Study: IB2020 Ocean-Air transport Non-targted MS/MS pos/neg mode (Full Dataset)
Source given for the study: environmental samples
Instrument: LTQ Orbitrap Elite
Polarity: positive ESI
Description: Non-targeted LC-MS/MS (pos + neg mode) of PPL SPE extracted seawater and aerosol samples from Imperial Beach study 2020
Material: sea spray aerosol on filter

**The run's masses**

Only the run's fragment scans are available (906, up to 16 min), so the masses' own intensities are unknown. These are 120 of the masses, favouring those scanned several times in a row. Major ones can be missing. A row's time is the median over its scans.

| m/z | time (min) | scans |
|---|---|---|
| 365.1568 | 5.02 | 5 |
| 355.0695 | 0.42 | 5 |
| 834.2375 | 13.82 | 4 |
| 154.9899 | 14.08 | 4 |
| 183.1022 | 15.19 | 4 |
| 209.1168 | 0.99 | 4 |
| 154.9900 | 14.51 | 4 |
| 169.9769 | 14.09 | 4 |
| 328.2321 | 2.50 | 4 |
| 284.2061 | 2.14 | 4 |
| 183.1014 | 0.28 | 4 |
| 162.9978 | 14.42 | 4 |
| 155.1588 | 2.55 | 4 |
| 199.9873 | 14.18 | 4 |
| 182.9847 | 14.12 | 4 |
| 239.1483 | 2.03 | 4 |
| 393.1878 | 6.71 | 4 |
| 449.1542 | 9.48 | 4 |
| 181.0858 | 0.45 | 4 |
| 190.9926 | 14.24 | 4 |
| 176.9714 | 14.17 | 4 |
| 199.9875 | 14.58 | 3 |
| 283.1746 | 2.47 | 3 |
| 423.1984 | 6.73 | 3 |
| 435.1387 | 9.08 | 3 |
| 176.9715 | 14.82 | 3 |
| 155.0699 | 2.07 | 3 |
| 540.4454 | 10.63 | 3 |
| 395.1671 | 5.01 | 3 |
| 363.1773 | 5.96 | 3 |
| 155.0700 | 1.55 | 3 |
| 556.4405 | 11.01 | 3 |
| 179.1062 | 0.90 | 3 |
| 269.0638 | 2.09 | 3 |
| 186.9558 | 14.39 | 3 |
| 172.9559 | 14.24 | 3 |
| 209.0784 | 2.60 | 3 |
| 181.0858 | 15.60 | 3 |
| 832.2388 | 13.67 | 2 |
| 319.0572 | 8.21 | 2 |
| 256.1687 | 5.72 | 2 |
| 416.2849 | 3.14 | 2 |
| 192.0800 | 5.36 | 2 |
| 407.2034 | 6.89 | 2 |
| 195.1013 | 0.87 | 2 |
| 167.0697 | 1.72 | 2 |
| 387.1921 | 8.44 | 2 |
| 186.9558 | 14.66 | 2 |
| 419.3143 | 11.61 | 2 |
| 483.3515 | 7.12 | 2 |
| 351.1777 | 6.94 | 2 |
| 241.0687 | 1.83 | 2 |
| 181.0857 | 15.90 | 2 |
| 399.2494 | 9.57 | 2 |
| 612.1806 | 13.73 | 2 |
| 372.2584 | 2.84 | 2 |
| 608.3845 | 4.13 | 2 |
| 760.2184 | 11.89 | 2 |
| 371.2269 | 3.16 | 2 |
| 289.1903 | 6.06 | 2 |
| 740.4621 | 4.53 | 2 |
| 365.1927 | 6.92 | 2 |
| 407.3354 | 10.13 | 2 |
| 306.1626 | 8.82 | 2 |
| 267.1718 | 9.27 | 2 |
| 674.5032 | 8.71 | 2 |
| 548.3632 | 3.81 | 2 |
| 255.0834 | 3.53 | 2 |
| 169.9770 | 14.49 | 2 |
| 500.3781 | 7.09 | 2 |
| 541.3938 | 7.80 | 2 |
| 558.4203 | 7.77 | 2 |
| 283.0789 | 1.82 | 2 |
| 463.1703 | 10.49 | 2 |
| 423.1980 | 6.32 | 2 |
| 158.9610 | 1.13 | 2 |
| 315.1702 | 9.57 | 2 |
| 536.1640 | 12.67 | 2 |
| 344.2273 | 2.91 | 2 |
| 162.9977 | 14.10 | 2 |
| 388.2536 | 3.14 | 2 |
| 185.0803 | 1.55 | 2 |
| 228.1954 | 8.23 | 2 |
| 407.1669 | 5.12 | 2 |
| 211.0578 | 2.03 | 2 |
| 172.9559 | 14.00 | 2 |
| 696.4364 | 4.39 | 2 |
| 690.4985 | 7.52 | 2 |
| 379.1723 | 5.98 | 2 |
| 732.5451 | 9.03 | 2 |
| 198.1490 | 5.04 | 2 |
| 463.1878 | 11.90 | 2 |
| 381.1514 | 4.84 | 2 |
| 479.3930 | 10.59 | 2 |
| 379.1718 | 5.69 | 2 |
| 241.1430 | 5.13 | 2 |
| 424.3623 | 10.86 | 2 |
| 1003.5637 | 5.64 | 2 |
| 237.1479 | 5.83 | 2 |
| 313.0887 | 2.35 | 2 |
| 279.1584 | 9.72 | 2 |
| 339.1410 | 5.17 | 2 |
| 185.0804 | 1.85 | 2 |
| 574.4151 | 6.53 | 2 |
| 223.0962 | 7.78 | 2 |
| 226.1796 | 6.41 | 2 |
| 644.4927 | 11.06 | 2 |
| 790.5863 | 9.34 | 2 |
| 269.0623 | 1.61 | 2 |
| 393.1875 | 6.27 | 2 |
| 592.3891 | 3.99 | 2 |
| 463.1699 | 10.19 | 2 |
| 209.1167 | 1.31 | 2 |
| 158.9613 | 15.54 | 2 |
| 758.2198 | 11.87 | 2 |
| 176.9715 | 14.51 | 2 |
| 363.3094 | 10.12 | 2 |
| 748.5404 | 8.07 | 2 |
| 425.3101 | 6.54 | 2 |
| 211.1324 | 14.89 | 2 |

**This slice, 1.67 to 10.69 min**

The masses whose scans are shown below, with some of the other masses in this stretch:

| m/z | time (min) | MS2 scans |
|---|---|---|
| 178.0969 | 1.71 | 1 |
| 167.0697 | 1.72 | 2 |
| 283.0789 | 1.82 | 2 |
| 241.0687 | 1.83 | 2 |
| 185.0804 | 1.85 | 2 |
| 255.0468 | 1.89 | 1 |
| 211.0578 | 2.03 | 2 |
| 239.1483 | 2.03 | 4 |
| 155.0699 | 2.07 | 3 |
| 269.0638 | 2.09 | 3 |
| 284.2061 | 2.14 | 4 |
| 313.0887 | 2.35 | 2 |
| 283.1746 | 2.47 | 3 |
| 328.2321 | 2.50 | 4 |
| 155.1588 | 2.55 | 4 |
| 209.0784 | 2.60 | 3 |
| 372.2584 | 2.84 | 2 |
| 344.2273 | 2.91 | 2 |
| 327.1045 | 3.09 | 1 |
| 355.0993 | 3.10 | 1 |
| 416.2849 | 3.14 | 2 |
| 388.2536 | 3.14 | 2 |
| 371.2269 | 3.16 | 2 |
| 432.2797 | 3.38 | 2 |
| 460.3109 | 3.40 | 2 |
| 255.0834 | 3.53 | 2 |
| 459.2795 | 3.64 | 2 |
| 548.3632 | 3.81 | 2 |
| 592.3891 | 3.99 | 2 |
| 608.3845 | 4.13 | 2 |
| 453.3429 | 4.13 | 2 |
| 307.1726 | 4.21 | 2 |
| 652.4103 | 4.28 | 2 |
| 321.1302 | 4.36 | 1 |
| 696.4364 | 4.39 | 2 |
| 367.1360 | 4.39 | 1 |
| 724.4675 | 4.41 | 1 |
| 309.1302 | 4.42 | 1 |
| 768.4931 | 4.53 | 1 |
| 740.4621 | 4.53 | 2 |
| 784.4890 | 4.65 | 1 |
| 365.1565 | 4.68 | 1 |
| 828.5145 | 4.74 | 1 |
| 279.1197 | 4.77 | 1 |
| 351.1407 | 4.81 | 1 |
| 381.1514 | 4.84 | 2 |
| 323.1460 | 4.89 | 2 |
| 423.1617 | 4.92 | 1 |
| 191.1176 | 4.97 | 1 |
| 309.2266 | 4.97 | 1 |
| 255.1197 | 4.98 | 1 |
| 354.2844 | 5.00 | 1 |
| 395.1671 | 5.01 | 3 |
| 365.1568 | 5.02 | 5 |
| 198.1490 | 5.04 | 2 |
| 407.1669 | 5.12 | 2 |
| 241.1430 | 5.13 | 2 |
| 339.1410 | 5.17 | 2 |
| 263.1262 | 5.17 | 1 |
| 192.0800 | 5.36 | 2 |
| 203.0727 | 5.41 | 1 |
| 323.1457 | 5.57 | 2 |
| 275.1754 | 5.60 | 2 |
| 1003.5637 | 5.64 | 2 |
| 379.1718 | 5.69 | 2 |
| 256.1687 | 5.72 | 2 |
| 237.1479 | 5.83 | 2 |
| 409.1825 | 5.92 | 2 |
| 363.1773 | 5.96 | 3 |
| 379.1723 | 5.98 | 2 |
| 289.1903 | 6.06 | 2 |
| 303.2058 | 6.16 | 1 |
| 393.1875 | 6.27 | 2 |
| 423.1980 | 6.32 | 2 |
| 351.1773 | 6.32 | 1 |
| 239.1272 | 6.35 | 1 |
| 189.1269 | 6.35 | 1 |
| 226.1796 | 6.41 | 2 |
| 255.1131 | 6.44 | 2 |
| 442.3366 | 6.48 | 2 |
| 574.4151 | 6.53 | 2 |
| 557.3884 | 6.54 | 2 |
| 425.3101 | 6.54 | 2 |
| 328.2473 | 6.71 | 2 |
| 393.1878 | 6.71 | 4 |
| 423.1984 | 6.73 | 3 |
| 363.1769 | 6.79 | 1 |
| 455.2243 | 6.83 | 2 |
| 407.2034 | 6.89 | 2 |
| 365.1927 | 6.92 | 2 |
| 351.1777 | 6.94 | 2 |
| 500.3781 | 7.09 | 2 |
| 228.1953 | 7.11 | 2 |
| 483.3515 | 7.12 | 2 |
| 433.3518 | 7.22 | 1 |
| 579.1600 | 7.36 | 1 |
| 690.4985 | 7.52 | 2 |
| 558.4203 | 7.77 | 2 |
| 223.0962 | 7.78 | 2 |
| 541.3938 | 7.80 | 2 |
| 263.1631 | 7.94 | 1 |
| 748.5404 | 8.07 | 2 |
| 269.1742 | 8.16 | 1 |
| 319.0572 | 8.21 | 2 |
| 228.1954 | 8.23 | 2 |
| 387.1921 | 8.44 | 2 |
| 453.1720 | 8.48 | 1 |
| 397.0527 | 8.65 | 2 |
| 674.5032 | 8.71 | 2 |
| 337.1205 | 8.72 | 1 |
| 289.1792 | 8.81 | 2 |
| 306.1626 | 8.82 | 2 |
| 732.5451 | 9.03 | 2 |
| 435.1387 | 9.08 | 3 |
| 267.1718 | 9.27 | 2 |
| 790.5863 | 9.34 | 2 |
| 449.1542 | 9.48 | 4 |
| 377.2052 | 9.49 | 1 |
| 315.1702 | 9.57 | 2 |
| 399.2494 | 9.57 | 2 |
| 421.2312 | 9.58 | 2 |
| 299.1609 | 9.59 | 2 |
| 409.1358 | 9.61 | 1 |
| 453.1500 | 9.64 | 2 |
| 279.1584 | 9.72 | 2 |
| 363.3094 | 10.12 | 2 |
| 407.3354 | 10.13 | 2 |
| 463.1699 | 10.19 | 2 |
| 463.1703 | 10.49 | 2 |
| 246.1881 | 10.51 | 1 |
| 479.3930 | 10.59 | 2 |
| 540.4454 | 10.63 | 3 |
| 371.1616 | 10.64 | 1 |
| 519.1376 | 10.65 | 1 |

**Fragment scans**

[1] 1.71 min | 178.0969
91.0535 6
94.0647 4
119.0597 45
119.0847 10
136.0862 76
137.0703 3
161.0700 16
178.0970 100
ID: Likely formula C9H11N3O ([M+H]+, ion C9H12N3O+).
Peak formulas, by exact mass:
m/z 91.0535 C7H7+ (C2H5N3O lost)
m/z 94.0647 C6H8N+ (C3H4N2O lost)
m/z 119.0597 C7H7N2+ (C2H5NO lost)
m/z 136.0862 C7H10N3+ (C2H2O lost)
m/z 137.0703 C7H9N2O+ (C2H3N lost)
m/z 161.0700 C9H9N2O+ (NH3 lost)
m/z 178.0970 precursor

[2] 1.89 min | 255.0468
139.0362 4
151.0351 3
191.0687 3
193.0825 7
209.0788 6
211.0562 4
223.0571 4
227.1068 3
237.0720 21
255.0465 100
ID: Neutral losses: CO2 to 211.0562.

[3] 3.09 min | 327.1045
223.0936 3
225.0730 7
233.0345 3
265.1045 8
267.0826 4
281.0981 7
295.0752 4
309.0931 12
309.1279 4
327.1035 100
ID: Ion formula probably C13H20NaO8+.
Peak formulas, by exact mass:
m/z 223.0936 C10H16NaO4+
m/z 225.0730 C9H14NaO5+
m/z 265.1045 C12H18NaO5+ (CH2O3 lost)
m/z 267.0826 C11H16NaO6+ (C2H4O2 lost)
m/z 281.0981 C12H18NaO6+ (CH2O2 lost)
m/z 309.0931 C13H18NaO7+ (H2O lost)
m/z 327.1035 precursor

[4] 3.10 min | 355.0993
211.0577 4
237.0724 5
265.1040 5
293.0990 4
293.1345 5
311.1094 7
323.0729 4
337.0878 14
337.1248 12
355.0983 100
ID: Likely formula C14H20O9 ([M+Na]+, ion C14H20NaO9+).
Peak formulas, by exact mass:
m/z 211.0577 C8H12NaO5+
m/z 237.0724 C10H14NaO5+
m/z 265.1040 C12H18NaO5+ (C2H2O4 lost)
m/z 293.0990 C13H18NaO6+ (CH2O3 lost)
m/z 311.1094 C13H20NaO7+ (CO2 lost)
m/z 323.0729 C13H16NaO8+ (CH4O lost)
m/z 337.0878 C14H18NaO8+ (H2O lost)
m/z 355.0983 precursor

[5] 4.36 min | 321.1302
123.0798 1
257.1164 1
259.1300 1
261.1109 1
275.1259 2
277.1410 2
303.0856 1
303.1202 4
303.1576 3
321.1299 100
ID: Likely formula C15H22O6 ([M+Na]+, ion C15H22NaO6+).
Peak formulas, by exact mass:
m/z 123.0798 C8H11O+
m/z 259.1300 C14H20NaO3+ (CH2O3 lost)
m/z 261.1109 C15H17O4+
m/z 277.1410 C14H22NaO4+ (CO2 lost)
m/z 303.1202 C15H20NaO5+ (H2O lost)
m/z 321.1299 precursor

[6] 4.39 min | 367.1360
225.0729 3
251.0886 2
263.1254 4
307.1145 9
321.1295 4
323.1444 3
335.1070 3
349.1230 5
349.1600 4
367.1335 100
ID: Likely formula C16H24O8 ([M+Na]+, ion C16H24NaO8+).
Peak formulas, by exact mass:
m/z 225.0729 C9H14NaO5+
m/z 251.0886 C11H16NaO5+
m/z 263.1254 C13H20NaO4+
m/z 307.1145 C14H20NaO6+ (C2H4O2 lost)
m/z 321.1295 C15H22NaO6+ (CH2O2 lost)
m/z 323.1444 C15H24NaO6+ (CO2 lost)
m/z 367.1335 precursor

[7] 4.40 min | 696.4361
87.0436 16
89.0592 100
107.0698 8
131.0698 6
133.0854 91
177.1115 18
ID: [M+NH4]+ of C30H62O16, probably HO-PEG15-OH, OCCOCCOCCOCCOCCOCCOCCOCCOCCOCCOCCOCCOCCOCCOCCO.
Peak formulas, by exact mass:
m/z 87.0436 C4H7O2+
m/z 89.0592 C4H9O2+ (*CCOCCO)
m/z 107.0698 C4H11O3+ (*OCCOCCO)
m/z 131.0698 C6H11O3+
m/z 133.0854 C6H13O3+ (*CCOCCOCCO)
m/z 177.1115 C8H17O4+ (*CCOCCOCCOCCO)
Ranked candidates for C30H62O16 [M+NH4]+:
HO-PEG15-OH, OCCOCCOCCOCCOCCOCCOCCOCCOCCOCCOCCOCCOCCOCCOCCO (89%)
other (11%)

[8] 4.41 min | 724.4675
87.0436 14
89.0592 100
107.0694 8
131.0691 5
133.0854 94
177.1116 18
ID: Ion formula probably C32H70NO16+.
Peak formulas, by exact mass:
m/z 87.0436 C4H7O2+
m/z 89.0592 C4H9O2+
m/z 107.0694 C4H11O3+
m/z 131.0691 C6H11O3+
m/z 133.0854 C6H13O3+
m/z 177.1116 C8H17O4+
Ranked candidates for C32H66O16 [M+NH4]+:
OCCOCCOCCOCCOCCOCCOCCOCCCCOCCOCCOCCOCCOCCOCCOCCO (in silico) (11%)
CCOCCOCCOCCOCCOCCOCCOCCOCCOCCOCCOCCOCCOCCOCCOCCO (4%)
other (85%)

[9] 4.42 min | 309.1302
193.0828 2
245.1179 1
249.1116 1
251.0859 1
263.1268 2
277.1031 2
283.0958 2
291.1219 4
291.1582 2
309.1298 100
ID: The ion is C14H22NaO6+. A better scan would help confirm this.

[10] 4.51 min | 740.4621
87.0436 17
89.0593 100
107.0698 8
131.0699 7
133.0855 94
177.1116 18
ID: [M+NH4]+ of C32H66O17, probably HO-PEG16-OH, OCCOCCOCCOCCOCCOCCOCCOCCOCCOCCOCCOCCOCCOCCOCCOCCO.
Peak formulas, by exact mass:
m/z 87.0436 C4H7O2+
m/z 89.0593 C4H9O2+ (*CCOCCO)
m/z 107.0698 C4H11O3+ (*OCCOCCO)
m/z 131.0699 C6H11O3+
m/z 133.0855 C6H13O3+ (*CCOCCOCCO)
m/z 177.1116 C8H17O4+ (*CCOCCOCCOCCO)
Ranked candidates for C32H66O17 [M+NH4]+:
HO-PEG16-OH, OCCOCCOCCOCCOCCOCCOCCOCCOCCOCCOCCOCCOCCOCCOCCOCCO (84%)
other (16%)

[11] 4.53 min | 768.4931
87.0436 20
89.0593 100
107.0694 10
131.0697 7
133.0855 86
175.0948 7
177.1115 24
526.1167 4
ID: Likely formula C34H70O17 ([M+NH4]+, ion C34H74NO17+).
Peak formulas, by exact mass:
m/z 87.0436 C4H7O2+
m/z 89.0593 C4H9O2+
m/z 107.0694 C4H11O3+
m/z 131.0697 C6H11O3+
m/z 133.0855 C6H13O3+
m/z 177.1115 C8H17O4+
Ranked candidates for C34H70O17 [M+NH4]+:
CCC(CO)(COCCOCCOCCOCCOCCOCCOCCO)COCCOCCOCCOCCOCCOCCOCCO (in silico) (7%)
CCC(COCCOCCOCCOCCO)(COCCOCCOCCOCCOCCO)COCCOCCOCCOCCOCCO (in silico) (4%)
other (89%)

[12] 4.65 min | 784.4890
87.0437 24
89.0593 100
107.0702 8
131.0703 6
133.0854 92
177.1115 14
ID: [M+NH4]+ of C34H70O18, probably HO-PEG17-OH, OCCOCCOCCOCCOCCOCCOCCOCCOCCOCCOCCOCCOCCOCCOCCOCCOCCO. Likely class: Organooxygen compounds.
Peak formulas, by exact mass:
m/z 87.0437 C4H7O2+
m/z 89.0593 C4H9O2+ (*CCOCCO)
m/z 107.0702 C4H11O3+ (*OCCOCCO)
m/z 131.0703 C6H11O3+
m/z 133.0854 C6H13O3+ (*CCOCCOCCO)
m/z 177.1115 C8H17O4+ (*CCOCCOCCOCCO)
Ranked candidates for C34H70O18 [M+NH4]+:
HO-PEG17-OH, OCCOCCOCCOCCOCCOCCOCCOCCOCCOCCOCCOCCOCCOCCOCCOCCOCCO (87%)
other (13%)

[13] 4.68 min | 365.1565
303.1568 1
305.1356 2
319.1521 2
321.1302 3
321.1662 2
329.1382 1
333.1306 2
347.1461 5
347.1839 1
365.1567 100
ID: Likely formula C17H26O7 ([M+Na]+, ion C17H26NaO7+).
Peak formulas, by exact mass:
m/z 303.1568 C16H24NaO4+ (CH2O3 lost)
m/z 305.1356 C15H22NaO5+ (C2H4O2 lost)
m/z 321.1302 C15H22NaO6+ (C2H4O lost)
m/z 321.1662 C16H26NaO5+ (CO2 lost)
m/z 333.1306 C16H22NaO6+ (CH4O lost)
m/z 347.1461 C17H24NaO6+ (H2O lost)
m/z 365.1567 precursor

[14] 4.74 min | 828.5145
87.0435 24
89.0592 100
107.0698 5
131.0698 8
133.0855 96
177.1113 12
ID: Tentatively OCCOCCOCCOCCOCCOCCOCCOCCOCCOCCOCCOCCOCCOCCOCCOCCOCCOCCO (C36H74O19, [M+NH4]+). Likely class: Organooxygen compounds.
Peak formulas, by exact mass:
m/z 87.0435 C4H7O2+
m/z 89.0592 C4H9O2+
m/z 107.0698 C4H11O3+
m/z 131.0698 C6H11O3+
m/z 133.0855 C6H13O3+
m/z 177.1113 C8H17O4+
Ranked candidates for C36H74O19 [M+NH4]+:
OCCOCCOCCOCCOCCOCCOCCOCCOCCOCCOCCOCCOCCOCCOCCOCCOCCOCCO (69%)
other (31%)

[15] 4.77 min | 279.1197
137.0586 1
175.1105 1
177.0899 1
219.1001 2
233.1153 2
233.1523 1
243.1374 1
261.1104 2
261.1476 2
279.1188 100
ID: The ion is C13H20NaO5+. This ion alone may not settle the call.

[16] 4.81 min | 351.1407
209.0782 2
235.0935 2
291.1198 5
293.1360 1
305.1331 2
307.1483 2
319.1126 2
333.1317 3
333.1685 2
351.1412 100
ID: Likely formula C16H24O7 ([M+Na]+, ion C16H24NaO7+).
Peak formulas, by exact mass:
m/z 209.0782 C9H14NaO4+
m/z 235.0935 C11H16NaO4+
m/z 291.1198 C14H20NaO5+ (C2H4O2 lost)
m/z 293.1360 C14H22NaO5+ (C2H2O2 lost)
m/z 351.1412 precursor

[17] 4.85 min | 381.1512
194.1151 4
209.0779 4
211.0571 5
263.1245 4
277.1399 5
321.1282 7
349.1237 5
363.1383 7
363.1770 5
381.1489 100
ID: Likely formula C17H26O8 ([M+Na]+, ion C17H26NaO8+).
Peak formulas, by exact mass:
m/z 209.0779 C9H14NaO4+
m/z 211.0571 C8H12NaO5+
m/z 263.1245 C13H20NaO4+
m/z 277.1399 C14H22NaO4+
m/z 349.1237 C16H22NaO7+ (CH4O lost)
m/z 381.1489 precursor

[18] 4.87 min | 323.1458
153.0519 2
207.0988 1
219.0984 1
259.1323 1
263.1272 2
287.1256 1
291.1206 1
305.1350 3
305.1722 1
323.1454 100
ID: Likely formula C15H24O6 ([M+Na]+, ion C15H24NaO6+). A better scan would help confirm this.
Peak formulas, by exact mass:
m/z 153.0519 C6H10NaO3+
m/z 207.0988 C10H16NaO3+
m/z 219.0984 C11H16NaO3+
m/z 263.1272 C15H19O4+
m/z 305.1350 C15H22NaO5+ (H2O lost)
m/z 323.1454 precursor

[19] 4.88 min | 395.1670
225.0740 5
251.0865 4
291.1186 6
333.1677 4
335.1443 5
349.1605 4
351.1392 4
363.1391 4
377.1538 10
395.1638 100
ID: Neutral losses: CH2O2 to 349.1605.

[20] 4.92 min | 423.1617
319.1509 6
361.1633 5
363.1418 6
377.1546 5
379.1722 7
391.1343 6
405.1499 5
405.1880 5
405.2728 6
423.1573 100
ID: Neutral losses: H2O to 405.1499, CH4O to 391.1343, CO2 to 379.1722.

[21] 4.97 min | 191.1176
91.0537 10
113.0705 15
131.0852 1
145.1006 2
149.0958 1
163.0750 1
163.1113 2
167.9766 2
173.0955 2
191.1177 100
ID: Likely formula C11H14N2O ([M+H]+, ion C11H15N2O+).
Peak formulas, by exact mass:
m/z 91.0537 C7H7+
m/z 113.0705 C5H9N2O+ (C6H6 lost)
m/z 131.0852 C10H11+ (CH4N2O lost)
m/z 149.0958 C10H13O+ (CH2N2 lost)
m/z 191.1177 precursor

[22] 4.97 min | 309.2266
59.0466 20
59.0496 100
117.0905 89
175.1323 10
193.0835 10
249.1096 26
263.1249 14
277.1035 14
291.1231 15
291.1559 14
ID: Likely PPG (5), CC(O)COC(C)COC(C)COC(C)COC(C)CO or a close isomer (C15H32O6, [M+H]+). Likely class: Organooxygen compounds. A better scan would help confirm this.
Peak formulas, by exact mass:
m/z 59.0496 C3H7O+
m/z 117.0905 C6H13O2+
m/z 175.1323 C9H19O3+
Ranked candidates for C15H32O6 [M+H]+:
PPG (5), CC(O)COC(C)COC(C)COC(C)COC(C)CO (38%)
CC(O)COC(C)COCC(C)OCC(C)OCC(C)O (8%)
2-[2,2-bis(1-hydroxypropan-2-yloxymethyl)butoxy]propan-1-ol, CCC(COC(C)CO)(COC(C)CO)COC(C)CO (3%)
other (51%)

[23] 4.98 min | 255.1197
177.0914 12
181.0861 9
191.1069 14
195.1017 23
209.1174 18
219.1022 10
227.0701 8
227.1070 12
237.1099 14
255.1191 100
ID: Ion formula probably C11H20NaO5+.

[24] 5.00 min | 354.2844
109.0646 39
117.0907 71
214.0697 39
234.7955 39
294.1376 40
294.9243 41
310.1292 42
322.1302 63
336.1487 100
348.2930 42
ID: The ion is C17H40NO6+. A better scan would help confirm this.

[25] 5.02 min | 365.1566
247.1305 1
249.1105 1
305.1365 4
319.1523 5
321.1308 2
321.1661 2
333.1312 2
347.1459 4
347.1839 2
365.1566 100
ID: Likely formula C17H26O7 ([M+Na]+, ion C17H26NaO7+).
Peak formulas, by exact mass:
m/z 247.1305 C13H20NaO3+
m/z 249.1105 C14H17O4+
m/z 305.1365 C17H21O5+
m/z 321.1308 C15H22NaO6+ (C2H4O lost)
m/z 321.1661 C16H26NaO5+ (CO2 lost)
m/z 347.1459 C17H24NaO6+ (H2O lost)
m/z 365.1566 precursor

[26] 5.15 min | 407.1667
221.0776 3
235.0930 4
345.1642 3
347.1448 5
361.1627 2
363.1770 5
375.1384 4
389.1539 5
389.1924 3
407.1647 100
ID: Likely formula C19H28O8 ([M+Na]+, ion C19H28NaO8+).

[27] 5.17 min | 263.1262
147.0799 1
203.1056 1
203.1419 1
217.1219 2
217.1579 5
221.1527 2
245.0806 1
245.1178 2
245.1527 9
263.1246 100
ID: Neutral losses: C2H4O2 to 203.1056.

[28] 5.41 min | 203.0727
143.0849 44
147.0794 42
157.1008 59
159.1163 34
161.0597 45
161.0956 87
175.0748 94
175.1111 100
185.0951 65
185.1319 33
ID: No annotation.

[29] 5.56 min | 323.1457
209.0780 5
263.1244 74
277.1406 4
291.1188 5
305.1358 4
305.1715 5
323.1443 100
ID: Likely formula C15H24O6 ([M+Na]+, ion C15H24NaO6+).
Peak formulas, by exact mass:
m/z 209.0780 C9H14NaO4+
m/z 263.1244 C13H20NaO4+ (C2H4O2 lost)
m/z 277.1406 C14H22NaO4+ (CH2O2 lost)
m/z 291.1188 C14H20NaO5+ (CH4O lost)
m/z 305.1358 C15H22NaO5+ (H2O lost)
m/z 323.1443 precursor

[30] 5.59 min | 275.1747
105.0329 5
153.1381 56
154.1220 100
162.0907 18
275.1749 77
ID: Tentatively N-[3-(2-oxoazepan-1-yl)propyl]benzamide, O=C(NCCCN1CCCCCC1=O)c1ccccc1 (C16H22N2O2, [M+H]+).
Peak formulas, by exact mass:
m/z 105.0329 C7H5O+
m/z 153.1381 C9H17N2+
m/z 154.1220 C9H16NO+
m/z 162.0907 C10H12NO+
m/z 275.1749 precursor
Ranked candidates for C16H22N2O2 [M+H]+:
N-[3-(2-oxoazepan-1-yl)propyl]benzamide, O=C(NCCCN1CCCCCC1=O)c1ccccc1 (66%)
other (34%)

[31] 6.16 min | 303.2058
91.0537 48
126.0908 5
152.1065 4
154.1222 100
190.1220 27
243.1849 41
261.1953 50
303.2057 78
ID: Likely formula C18H26N2O2 ([M+H]+, ion C18H27N2O2+).
Peak formulas, by exact mass:
m/z 91.0537 C7H7+
m/z 126.0908 C7H12NO+
m/z 152.1065 C9H14NO+
m/z 154.1222 C9H16NO+
m/z 190.1220 C12H16NO+
m/z 243.1849 C16H23N2+ (C2H4O2 lost)
m/z 261.1953 C16H25N2O+ (C2H2O lost)
m/z 303.2057 precursor
Ranked candidates for C18H26N2O2 [M+H]+:
CC(=O)N(CCCN1CCCCCC1=O)Cc1ccccc1 (in silico) (15%)
other (85%)

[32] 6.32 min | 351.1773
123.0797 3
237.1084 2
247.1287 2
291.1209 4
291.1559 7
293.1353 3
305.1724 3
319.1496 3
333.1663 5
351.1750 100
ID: The ion is C17H28NaO6+.
Peak formulas, by exact mass:
m/z 123.0797 C8H11O+
m/z 237.1084 C11H18NaO4+
m/z 247.1287 C13H20NaO3+
m/z 291.1559 C15H24NaO4+ (C2H4O2 lost)
m/z 293.1353 C14H22NaO5+ (C3H6O lost)
m/z 305.1724 C16H26NaO4+ (CH2O2 lost)
m/z 319.1496 C16H24NaO5+ (CH4O lost)
m/z 333.1663 C17H26NaO5+ (H2O lost)
m/z 351.1750 precursor

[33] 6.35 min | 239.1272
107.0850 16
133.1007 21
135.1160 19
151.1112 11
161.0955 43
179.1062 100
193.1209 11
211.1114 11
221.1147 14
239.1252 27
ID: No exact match. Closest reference: Loliolide, CC1(C)CC(O)CC2(C)OC(=O)C=C12 ([M+H]+ 197.1172), shifted by +42.0106 (+C2H2O). Ion C13H19O4+, neutral C13H18O4. Treat the relationship as a lead only.
Peak formulas, by exact mass:
m/z 107.0850 C8H11+
m/z 133.1007 C10H13+
m/z 135.1160 C10H15+
m/z 151.1112 C10H15O+ (C3H4O3 lost)
m/z 161.0955 C11H13O+ (C2H6O3 lost)
m/z 179.1062 C11H15O2+ (C2H4O2 lost)
m/z 193.1209 C12H17O2+ (CH2O2 lost)
m/z 239.1252 precursor

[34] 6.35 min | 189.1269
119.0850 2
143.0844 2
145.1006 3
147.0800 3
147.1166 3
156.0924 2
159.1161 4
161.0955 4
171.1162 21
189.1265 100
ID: The ion is C13H17O+.
Peak formulas, by exact mass:
m/z 119.0850 C9H11+ (C4H6O lost)
m/z 143.0844 C11H11+ (C2H6O lost)
m/z 145.1006 C11H13+ (C2H4O lost)
m/z 147.0800 C10H11O+ (C3H6 lost)
m/z 147.1166 C11H15+ (C2H2O lost)
m/z 156.0924 C12H12+•
m/z 159.1161 C12H15+ (CH2O lost)
m/z 161.0955 C11H13O+ (C2H4 lost)
m/z 171.1162 C13H15+ (H2O lost)
m/z 189.1265 precursor

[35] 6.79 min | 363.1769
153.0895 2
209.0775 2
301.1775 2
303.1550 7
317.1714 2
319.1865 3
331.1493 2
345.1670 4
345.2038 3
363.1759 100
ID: Likely formula C18H28O6 ([M+Na]+, ion C18H28NaO6+).
Peak formulas, by exact mass:
m/z 153.0895 C9H13O2+
m/z 209.0775 C9H14NaO4+
m/z 301.1775 C17H26NaO3+ (CH2O3 lost)
m/z 303.1550 C16H24NaO4+ (C2H4O2 lost)
m/z 317.1714 C17H26NaO4+ (CH2O2 lost)
m/z 319.1865 C17H28NaO4+ (CO2 lost)
m/z 331.1493 C17H24NaO5+ (CH4O lost)
m/z 345.1670 C18H26NaO5+ (H2O lost)
m/z 363.1759 precursor

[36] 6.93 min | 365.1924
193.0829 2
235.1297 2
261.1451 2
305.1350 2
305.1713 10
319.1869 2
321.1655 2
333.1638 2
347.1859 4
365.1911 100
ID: Likely formula C18H30O6 ([M+Na]+, ion C18H30NaO6+).
Peak formulas, by exact mass:
m/z 193.0829 C9H14NaO3+
m/z 235.1297 C12H20NaO3+
m/z 261.1451 C14H22NaO3+
m/z 305.1350 C15H22NaO5+ (C3H8O lost)
m/z 305.1713 C16H26NaO4+ (C2H4O2 lost)
m/z 319.1869 C17H28NaO4+ (CH2O2 lost)
m/z 321.1655 C16H26NaO5+ (C2H4O lost)
m/z 365.1911 precursor

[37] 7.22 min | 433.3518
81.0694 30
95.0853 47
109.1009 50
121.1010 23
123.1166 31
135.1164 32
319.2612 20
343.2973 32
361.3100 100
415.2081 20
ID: Likely formula C24H48O6 ([M+H]+, ion C24H49O6+).
Peak formulas, by exact mass:
m/z 81.0694 C6H9+
m/z 95.0853 C7H11+
m/z 109.1009 C8H13+
m/z 121.1010 C9H13+
m/z 123.1166 C9H15+
m/z 135.1164 C10H15+
m/z 319.2612 C21H35O2+
m/z 343.2973 C24H39O+
m/z 361.3100 C24H41O2+

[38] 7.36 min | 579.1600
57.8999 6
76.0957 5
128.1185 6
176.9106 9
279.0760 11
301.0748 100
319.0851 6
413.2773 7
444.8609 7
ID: Ranked ion formulas (unconfirmed): C29H27N2O11+ 0.11.

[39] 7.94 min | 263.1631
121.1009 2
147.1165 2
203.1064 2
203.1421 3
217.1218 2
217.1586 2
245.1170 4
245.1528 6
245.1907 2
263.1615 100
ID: Neutral losses: H2O to 245.1528, CH2O2 to 217.1586, C2H6O to 217.1218, C2H4O2 to 203.1421. Low-mass fragments fit 147.1165 C11H15+, 121.1009 C9H13+.

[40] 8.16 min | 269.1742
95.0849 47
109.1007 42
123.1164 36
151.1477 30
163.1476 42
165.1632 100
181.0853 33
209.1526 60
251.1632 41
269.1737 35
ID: The ion is C15H25O4+.
Peak formulas, by exact mass:
m/z 95.0849 C7H11+
m/z 109.1007 C8H13+
m/z 123.1164 C9H15+
m/z 151.1477 C11H19+
m/z 163.1476 C12H19+
m/z 165.1632 C12H21+
m/z 181.0853 C10H13O3+ (C5H12O lost)
m/z 209.1526 C13H21O2+ (C2H4O2 lost)
m/z 251.1632 C15H23O3+ (H2O lost)
m/z 269.1737 precursor

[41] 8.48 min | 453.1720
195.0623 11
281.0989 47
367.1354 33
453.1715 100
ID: Likely formula C20H30O10 ([M+Na]+, ion C20H30NaO10+). Likely class: Carboxylic acids and derivatives.
Peak formulas, by exact mass:
m/z 195.0623 C8H12NaO4+
m/z 281.0989 C12H18NaO6+
m/z 367.1354 C16H24NaO8+ (C4H6O2 lost)
m/z 453.1715 precursor
Ranked candidates for C20H30O10 [M+Na]+:
CC1CC(=O)OC(C)CC(=O)OC(C)CC(=O)OC(C)CC(=O)OC(C)CC(=O)O1 (51%)
CCC1OC(=O)C(CC)OC(=O)C(CC)OC(=O)C(CC)OC(=O)C(CC)OC1=O (4%)
other (45%)

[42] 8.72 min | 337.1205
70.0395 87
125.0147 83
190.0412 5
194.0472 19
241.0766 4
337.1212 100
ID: Neutral formula C19H17ClN4 ([M+H]+); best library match Fenbuconazole, SMILES N#CC(CCc1ccc(Cl)cc1)(Cn1cncn1)c1ccccc1.
Peak formulas, by exact mass:
m/z 125.0147 C7H6Cl+ chlorobenzyl
m/z 190.0412 C11H9ClN+
m/z 194.0472 C9H9ClN3+
m/z 337.1212 precursor

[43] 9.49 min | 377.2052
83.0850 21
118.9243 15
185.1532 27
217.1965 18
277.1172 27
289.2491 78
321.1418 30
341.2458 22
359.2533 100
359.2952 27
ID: The ion is C16H35NaO6P+. A better scan would help confirm this.

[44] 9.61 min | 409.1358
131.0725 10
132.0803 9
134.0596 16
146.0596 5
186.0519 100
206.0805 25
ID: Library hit: Trifloxystrobin; C20H19F3N2O4; [M+H]+; CON=C(C(=O)OC)c1ccccc1CON=C(C)c1cccc(C(F)(F)F)c1.
Peak formulas, by exact mass:
m/z 131.0725 C9H9N+•
m/z 132.0803 C9H10N+
m/z 134.0596 C8H8NO+
m/z 146.0596 C9H8NO+
m/z 186.0519 C9H7F3N+ (*N=C(C)c1cccc(C(F)(F)F)c1)
m/z 206.0805 C11H12NO3+ (*Cc1ccccc1C(=NOC)C(=O)OC)

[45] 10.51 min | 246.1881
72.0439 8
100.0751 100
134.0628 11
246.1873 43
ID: Ion formula probably C13H28NOS+.
Peak formulas, by exact mass:
m/z 72.0439 C3H6NO+
m/z 100.0751 C5H10NO+
m/z 134.0628 C5H12NOS+
m/z 246.1873 precursor
Ranked candidates for C13H27NOS [M+H]+:
S-octyl N,N-diethylcarbamothioate, CCCCCCCCSC(=O)N(CC)CC (49%)
other (51%)

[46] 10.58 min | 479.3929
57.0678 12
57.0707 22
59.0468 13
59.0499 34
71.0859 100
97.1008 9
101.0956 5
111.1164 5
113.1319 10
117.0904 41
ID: Ion formula probably C26H55O7+.
Peak formulas, by exact mass:
m/z 57.0707 C4H9+
m/z 59.0499 C3H7O+
m/z 71.0859 C5H11+
m/z 97.1008 C7H13+
m/z 101.0956 C6H13O+
m/z 111.1164 C8H15+
m/z 113.1319 C8H17+
m/z 117.0904 C6H13O2+
Ranked candidates for C26H54O7 [M+H]+:
CCCCCCCCOCC(C)OCC(C)OCC(C)OCC(C)OCC(C)OCC(C)O (in silico) (7%)
CCCCC(CC)COCC(C)OCC(C)OCC(C)OCC(C)OCC(C)OCC(C)O (in silico) (5%)
CCCCCCCCOC(C)COC(C)COC(C)COC(C)COC(C)COC(C)CO (3%)
other (85%)

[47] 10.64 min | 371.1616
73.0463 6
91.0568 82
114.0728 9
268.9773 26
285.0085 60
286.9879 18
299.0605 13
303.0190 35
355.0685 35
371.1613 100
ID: Likely siloxane background ion.

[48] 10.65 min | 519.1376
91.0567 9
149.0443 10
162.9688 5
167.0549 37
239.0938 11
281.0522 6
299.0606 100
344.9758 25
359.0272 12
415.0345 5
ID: Likely siloxane background ion.

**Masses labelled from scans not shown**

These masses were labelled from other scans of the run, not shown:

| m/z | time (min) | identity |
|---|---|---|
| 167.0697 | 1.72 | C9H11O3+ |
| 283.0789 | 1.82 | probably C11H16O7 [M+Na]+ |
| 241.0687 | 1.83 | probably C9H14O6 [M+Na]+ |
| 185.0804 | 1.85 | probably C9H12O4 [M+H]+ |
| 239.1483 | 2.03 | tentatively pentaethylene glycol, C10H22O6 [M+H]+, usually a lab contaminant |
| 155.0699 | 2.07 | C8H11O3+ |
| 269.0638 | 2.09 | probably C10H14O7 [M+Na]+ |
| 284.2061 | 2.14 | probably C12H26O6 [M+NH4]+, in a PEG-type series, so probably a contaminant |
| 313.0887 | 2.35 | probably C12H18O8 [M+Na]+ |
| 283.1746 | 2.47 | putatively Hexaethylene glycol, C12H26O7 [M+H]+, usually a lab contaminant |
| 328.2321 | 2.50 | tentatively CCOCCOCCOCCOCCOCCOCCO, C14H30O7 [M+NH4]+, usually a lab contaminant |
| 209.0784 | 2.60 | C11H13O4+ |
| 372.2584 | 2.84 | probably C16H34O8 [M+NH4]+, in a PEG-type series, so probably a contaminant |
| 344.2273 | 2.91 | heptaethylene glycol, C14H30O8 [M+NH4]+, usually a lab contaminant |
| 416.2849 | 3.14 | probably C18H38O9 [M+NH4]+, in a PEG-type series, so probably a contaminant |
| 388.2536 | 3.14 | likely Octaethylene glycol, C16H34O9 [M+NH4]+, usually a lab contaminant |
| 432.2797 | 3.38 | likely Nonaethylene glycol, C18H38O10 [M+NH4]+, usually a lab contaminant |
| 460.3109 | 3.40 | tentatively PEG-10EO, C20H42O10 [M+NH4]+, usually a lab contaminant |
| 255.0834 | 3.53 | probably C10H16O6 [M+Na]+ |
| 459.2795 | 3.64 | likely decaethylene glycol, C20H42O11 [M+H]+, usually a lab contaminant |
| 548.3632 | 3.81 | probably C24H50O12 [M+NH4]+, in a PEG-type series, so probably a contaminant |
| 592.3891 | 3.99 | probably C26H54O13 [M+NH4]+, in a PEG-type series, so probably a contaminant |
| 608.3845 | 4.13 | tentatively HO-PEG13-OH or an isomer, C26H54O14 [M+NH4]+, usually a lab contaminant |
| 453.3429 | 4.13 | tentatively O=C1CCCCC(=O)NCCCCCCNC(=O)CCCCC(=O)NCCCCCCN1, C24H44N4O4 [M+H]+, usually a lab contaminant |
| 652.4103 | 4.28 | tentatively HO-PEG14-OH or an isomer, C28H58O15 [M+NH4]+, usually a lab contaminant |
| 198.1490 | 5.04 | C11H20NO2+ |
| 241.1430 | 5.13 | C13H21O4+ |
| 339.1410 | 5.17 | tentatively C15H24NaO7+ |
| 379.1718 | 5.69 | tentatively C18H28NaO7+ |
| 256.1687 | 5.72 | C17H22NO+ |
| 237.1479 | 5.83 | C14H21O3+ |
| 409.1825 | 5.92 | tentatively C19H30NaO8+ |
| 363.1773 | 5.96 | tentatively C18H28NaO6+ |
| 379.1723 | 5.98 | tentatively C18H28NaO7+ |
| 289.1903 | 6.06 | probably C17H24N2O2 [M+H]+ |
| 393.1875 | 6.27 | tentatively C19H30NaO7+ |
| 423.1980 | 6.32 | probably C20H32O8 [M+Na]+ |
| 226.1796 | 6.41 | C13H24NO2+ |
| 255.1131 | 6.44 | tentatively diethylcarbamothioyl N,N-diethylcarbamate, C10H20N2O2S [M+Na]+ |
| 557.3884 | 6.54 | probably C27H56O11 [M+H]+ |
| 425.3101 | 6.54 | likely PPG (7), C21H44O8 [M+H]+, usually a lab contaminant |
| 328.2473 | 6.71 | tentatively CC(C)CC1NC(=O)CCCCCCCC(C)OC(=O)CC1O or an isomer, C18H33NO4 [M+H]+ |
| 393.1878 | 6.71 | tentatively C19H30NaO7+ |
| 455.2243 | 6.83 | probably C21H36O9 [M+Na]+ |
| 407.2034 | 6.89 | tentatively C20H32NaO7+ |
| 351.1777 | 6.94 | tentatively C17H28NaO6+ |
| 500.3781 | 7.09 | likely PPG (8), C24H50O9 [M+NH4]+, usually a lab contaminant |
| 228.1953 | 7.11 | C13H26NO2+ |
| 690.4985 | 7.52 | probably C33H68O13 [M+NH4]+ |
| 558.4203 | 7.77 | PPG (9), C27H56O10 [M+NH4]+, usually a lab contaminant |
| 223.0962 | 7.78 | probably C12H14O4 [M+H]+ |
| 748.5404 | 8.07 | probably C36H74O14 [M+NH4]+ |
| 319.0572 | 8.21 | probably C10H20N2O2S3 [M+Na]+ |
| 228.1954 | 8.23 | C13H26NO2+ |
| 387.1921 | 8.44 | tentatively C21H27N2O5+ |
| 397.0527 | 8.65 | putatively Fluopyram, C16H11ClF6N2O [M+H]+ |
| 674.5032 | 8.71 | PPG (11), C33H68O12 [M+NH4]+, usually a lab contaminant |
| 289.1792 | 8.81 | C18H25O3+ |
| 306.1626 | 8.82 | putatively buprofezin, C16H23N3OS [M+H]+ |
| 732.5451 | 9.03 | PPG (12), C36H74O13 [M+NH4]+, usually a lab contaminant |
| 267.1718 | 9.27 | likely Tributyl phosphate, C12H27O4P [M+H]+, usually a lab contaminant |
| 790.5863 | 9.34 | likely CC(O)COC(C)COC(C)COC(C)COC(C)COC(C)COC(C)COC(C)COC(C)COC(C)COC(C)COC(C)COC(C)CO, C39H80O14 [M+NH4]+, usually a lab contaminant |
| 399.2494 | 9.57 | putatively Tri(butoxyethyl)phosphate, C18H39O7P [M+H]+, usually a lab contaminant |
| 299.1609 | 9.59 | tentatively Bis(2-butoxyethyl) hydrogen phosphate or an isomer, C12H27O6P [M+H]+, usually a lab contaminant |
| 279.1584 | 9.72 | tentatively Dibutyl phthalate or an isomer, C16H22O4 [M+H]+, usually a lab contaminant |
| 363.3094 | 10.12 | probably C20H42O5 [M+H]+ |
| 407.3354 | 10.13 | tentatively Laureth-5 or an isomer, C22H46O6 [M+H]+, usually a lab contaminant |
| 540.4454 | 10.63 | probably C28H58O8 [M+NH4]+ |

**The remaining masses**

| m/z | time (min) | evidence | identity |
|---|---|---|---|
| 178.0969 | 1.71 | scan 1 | probably C9H11N3O [M+H]+ |
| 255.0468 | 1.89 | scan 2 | unlabelled |
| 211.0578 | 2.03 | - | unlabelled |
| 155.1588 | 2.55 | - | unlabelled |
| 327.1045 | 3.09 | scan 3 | tentatively C13H20NaO8+ |
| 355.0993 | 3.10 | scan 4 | probably C14H20O9 [M+Na]+ |
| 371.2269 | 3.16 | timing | probably [M+H]+ of the molecule that gives 388.2536 (likely Octaethylene glycol), usually a lab contaminant |
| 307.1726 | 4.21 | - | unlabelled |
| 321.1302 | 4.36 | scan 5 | probably C15H22O6 [M+Na]+ |
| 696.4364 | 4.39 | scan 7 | likely HO-PEG15-OH, C30H62O16 [M+NH4]+, usually a lab contaminant |
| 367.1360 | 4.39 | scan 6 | probably C16H24O8 [M+Na]+ |
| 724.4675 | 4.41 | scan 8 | tentatively C32H70NO16+, in a PEG-type series, so probably a contaminant |
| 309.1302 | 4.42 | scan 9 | probably C14H22NaO6+ |
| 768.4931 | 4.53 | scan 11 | probably C34H70O17 [M+NH4]+, in a PEG-type series, so probably a contaminant |
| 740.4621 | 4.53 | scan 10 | likely HO-PEG16-OH, C32H66O17 [M+NH4]+, usually a lab contaminant |
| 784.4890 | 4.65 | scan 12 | likely HO-PEG17-OH, C34H70O18 [M+NH4]+, usually a lab contaminant |
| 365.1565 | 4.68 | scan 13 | probably C17H26O7 [M+Na]+ |
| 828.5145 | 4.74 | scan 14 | tentatively OCCOCCOCCOCCOCCOCCOCCOCCOCCOCCOCCOCCOCCOCCOCCOCCOCCOCCO, C36H74O19 [M+NH4]+, usually a lab contaminant |
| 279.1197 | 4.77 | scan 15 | probably C13H20NaO5+ |
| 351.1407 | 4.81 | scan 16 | probably C16H24O7 [M+Na]+ |
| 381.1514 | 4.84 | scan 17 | probably C17H26O8 [M+Na]+ |
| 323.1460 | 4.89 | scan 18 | probably C15H24O6 [M+Na]+ |
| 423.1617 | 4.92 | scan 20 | unlabelled |
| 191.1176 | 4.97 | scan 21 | probably C11H14N2O [M+H]+ |
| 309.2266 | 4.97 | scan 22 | likely PPG (5) or an isomer, C15H32O6 [M+H]+, usually a lab contaminant |
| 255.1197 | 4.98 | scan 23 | tentatively C11H20NaO5+ |
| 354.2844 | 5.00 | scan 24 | probably C17H40NO6+ |
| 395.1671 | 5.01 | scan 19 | unlabelled |
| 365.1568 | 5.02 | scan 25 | probably C17H26O7 [M+Na]+ |
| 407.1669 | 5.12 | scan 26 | probably C19H28O8 [M+Na]+ |
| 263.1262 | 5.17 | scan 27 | unlabelled |
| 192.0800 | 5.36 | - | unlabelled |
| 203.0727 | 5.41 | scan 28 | unlabelled |
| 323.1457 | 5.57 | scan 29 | probably C15H24O6 [M+Na]+ |
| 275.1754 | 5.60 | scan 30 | tentatively N-[3-(2-oxoazepan-1-yl)propyl]benzamide, C16H22N2O2 [M+H]+ |
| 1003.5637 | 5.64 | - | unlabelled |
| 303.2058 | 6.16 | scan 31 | probably C18H26N2O2 [M+H]+ |
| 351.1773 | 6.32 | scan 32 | C17H28NaO6+ |
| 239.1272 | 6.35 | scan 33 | probably C13H18O4 [M+H]+ |
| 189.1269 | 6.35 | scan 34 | C13H17O+ |
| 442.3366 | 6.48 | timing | probably [M+NH4]+ of the molecule that gives 425.3101 (likely PPG (7)), usually a lab contaminant |
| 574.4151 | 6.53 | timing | probably [M+NH4]+ of the molecule that gives 557.3884 (C27H56O11) |
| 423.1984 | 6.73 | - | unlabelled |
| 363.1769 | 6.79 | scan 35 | probably C18H28O6 [M+Na]+ |
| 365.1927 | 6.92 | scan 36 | probably C18H30O6 [M+Na]+ |
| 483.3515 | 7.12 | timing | probably [M+H]+ of the molecule that gives 500.3781 (likely PPG (8)), usually a lab contaminant |
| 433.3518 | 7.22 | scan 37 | probably C24H48O6 [M+H]+ |
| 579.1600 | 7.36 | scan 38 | unlabelled |
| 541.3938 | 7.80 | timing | probably [M+H]+ of the molecule that gives 558.4203 (PPG (9)), usually a lab contaminant |
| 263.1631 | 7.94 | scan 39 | unlabelled |
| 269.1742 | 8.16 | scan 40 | C15H25O4+ |
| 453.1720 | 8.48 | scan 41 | probably C20H30O10 [M+Na]+ |
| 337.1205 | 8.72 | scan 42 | putatively Fenbuconazole, C19H17ClN4 [M+H]+ |
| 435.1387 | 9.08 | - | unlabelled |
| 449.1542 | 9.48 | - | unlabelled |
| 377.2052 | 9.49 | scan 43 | probably C16H35NaO6P+ |
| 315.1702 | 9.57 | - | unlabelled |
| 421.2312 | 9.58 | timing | probably [M+Na]+ of the molecule that gives 399.2494 (putatively Tri(butoxyethyl)phosphate), usually a lab contaminant |
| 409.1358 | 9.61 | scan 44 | putatively Trifloxystrobin, C20H19F3N2O4 [M+H]+ |
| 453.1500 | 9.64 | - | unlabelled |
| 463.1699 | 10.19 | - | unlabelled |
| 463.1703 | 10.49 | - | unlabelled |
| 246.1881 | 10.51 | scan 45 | tentatively C13H28NOS+ |
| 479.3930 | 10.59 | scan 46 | tentatively C26H55O7+ |
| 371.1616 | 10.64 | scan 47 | probably a siloxane background ion |
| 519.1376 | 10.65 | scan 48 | probably a siloxane background ion |

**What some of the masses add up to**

- At 3.14 min, 2 masses probably come from one molecule, likely Octaethylene glycol (C16H34O9), usually a lab contaminant: 388.2536 [M+NH4]+ and 371.2269 [M+H]+.
- At 6.54 min, 2 masses probably come from one molecule, C27H56O11: 557.3884 [M+H]+ and 574.4151 [M+NH4]+.
- At 6.54 min, 2 masses probably come from one molecule, likely PPG (7) (C21H44O8), usually a lab contaminant: 425.3101 [M+H]+ and 442.3366 [M+NH4]+.
- At 7.09 min, 2 masses probably come from one molecule, likely PPG (8) (C24H50O9), usually a lab contaminant: 500.3781 [M+NH4]+ and 483.3515 [M+H]+.
- At 7.77 min, 2 masses probably come from one molecule, PPG (9) (C27H56O10), usually a lab contaminant: 558.4203 [M+NH4]+ and 541.3938 [M+H]+.
- At 9.57 min, 2 masses probably come from one molecule, putatively Tri(butoxyethyl)phosphate (C18H39O7P), usually a lab contaminant: 399.2494 [M+H]+ and 421.2312 [M+Na]+.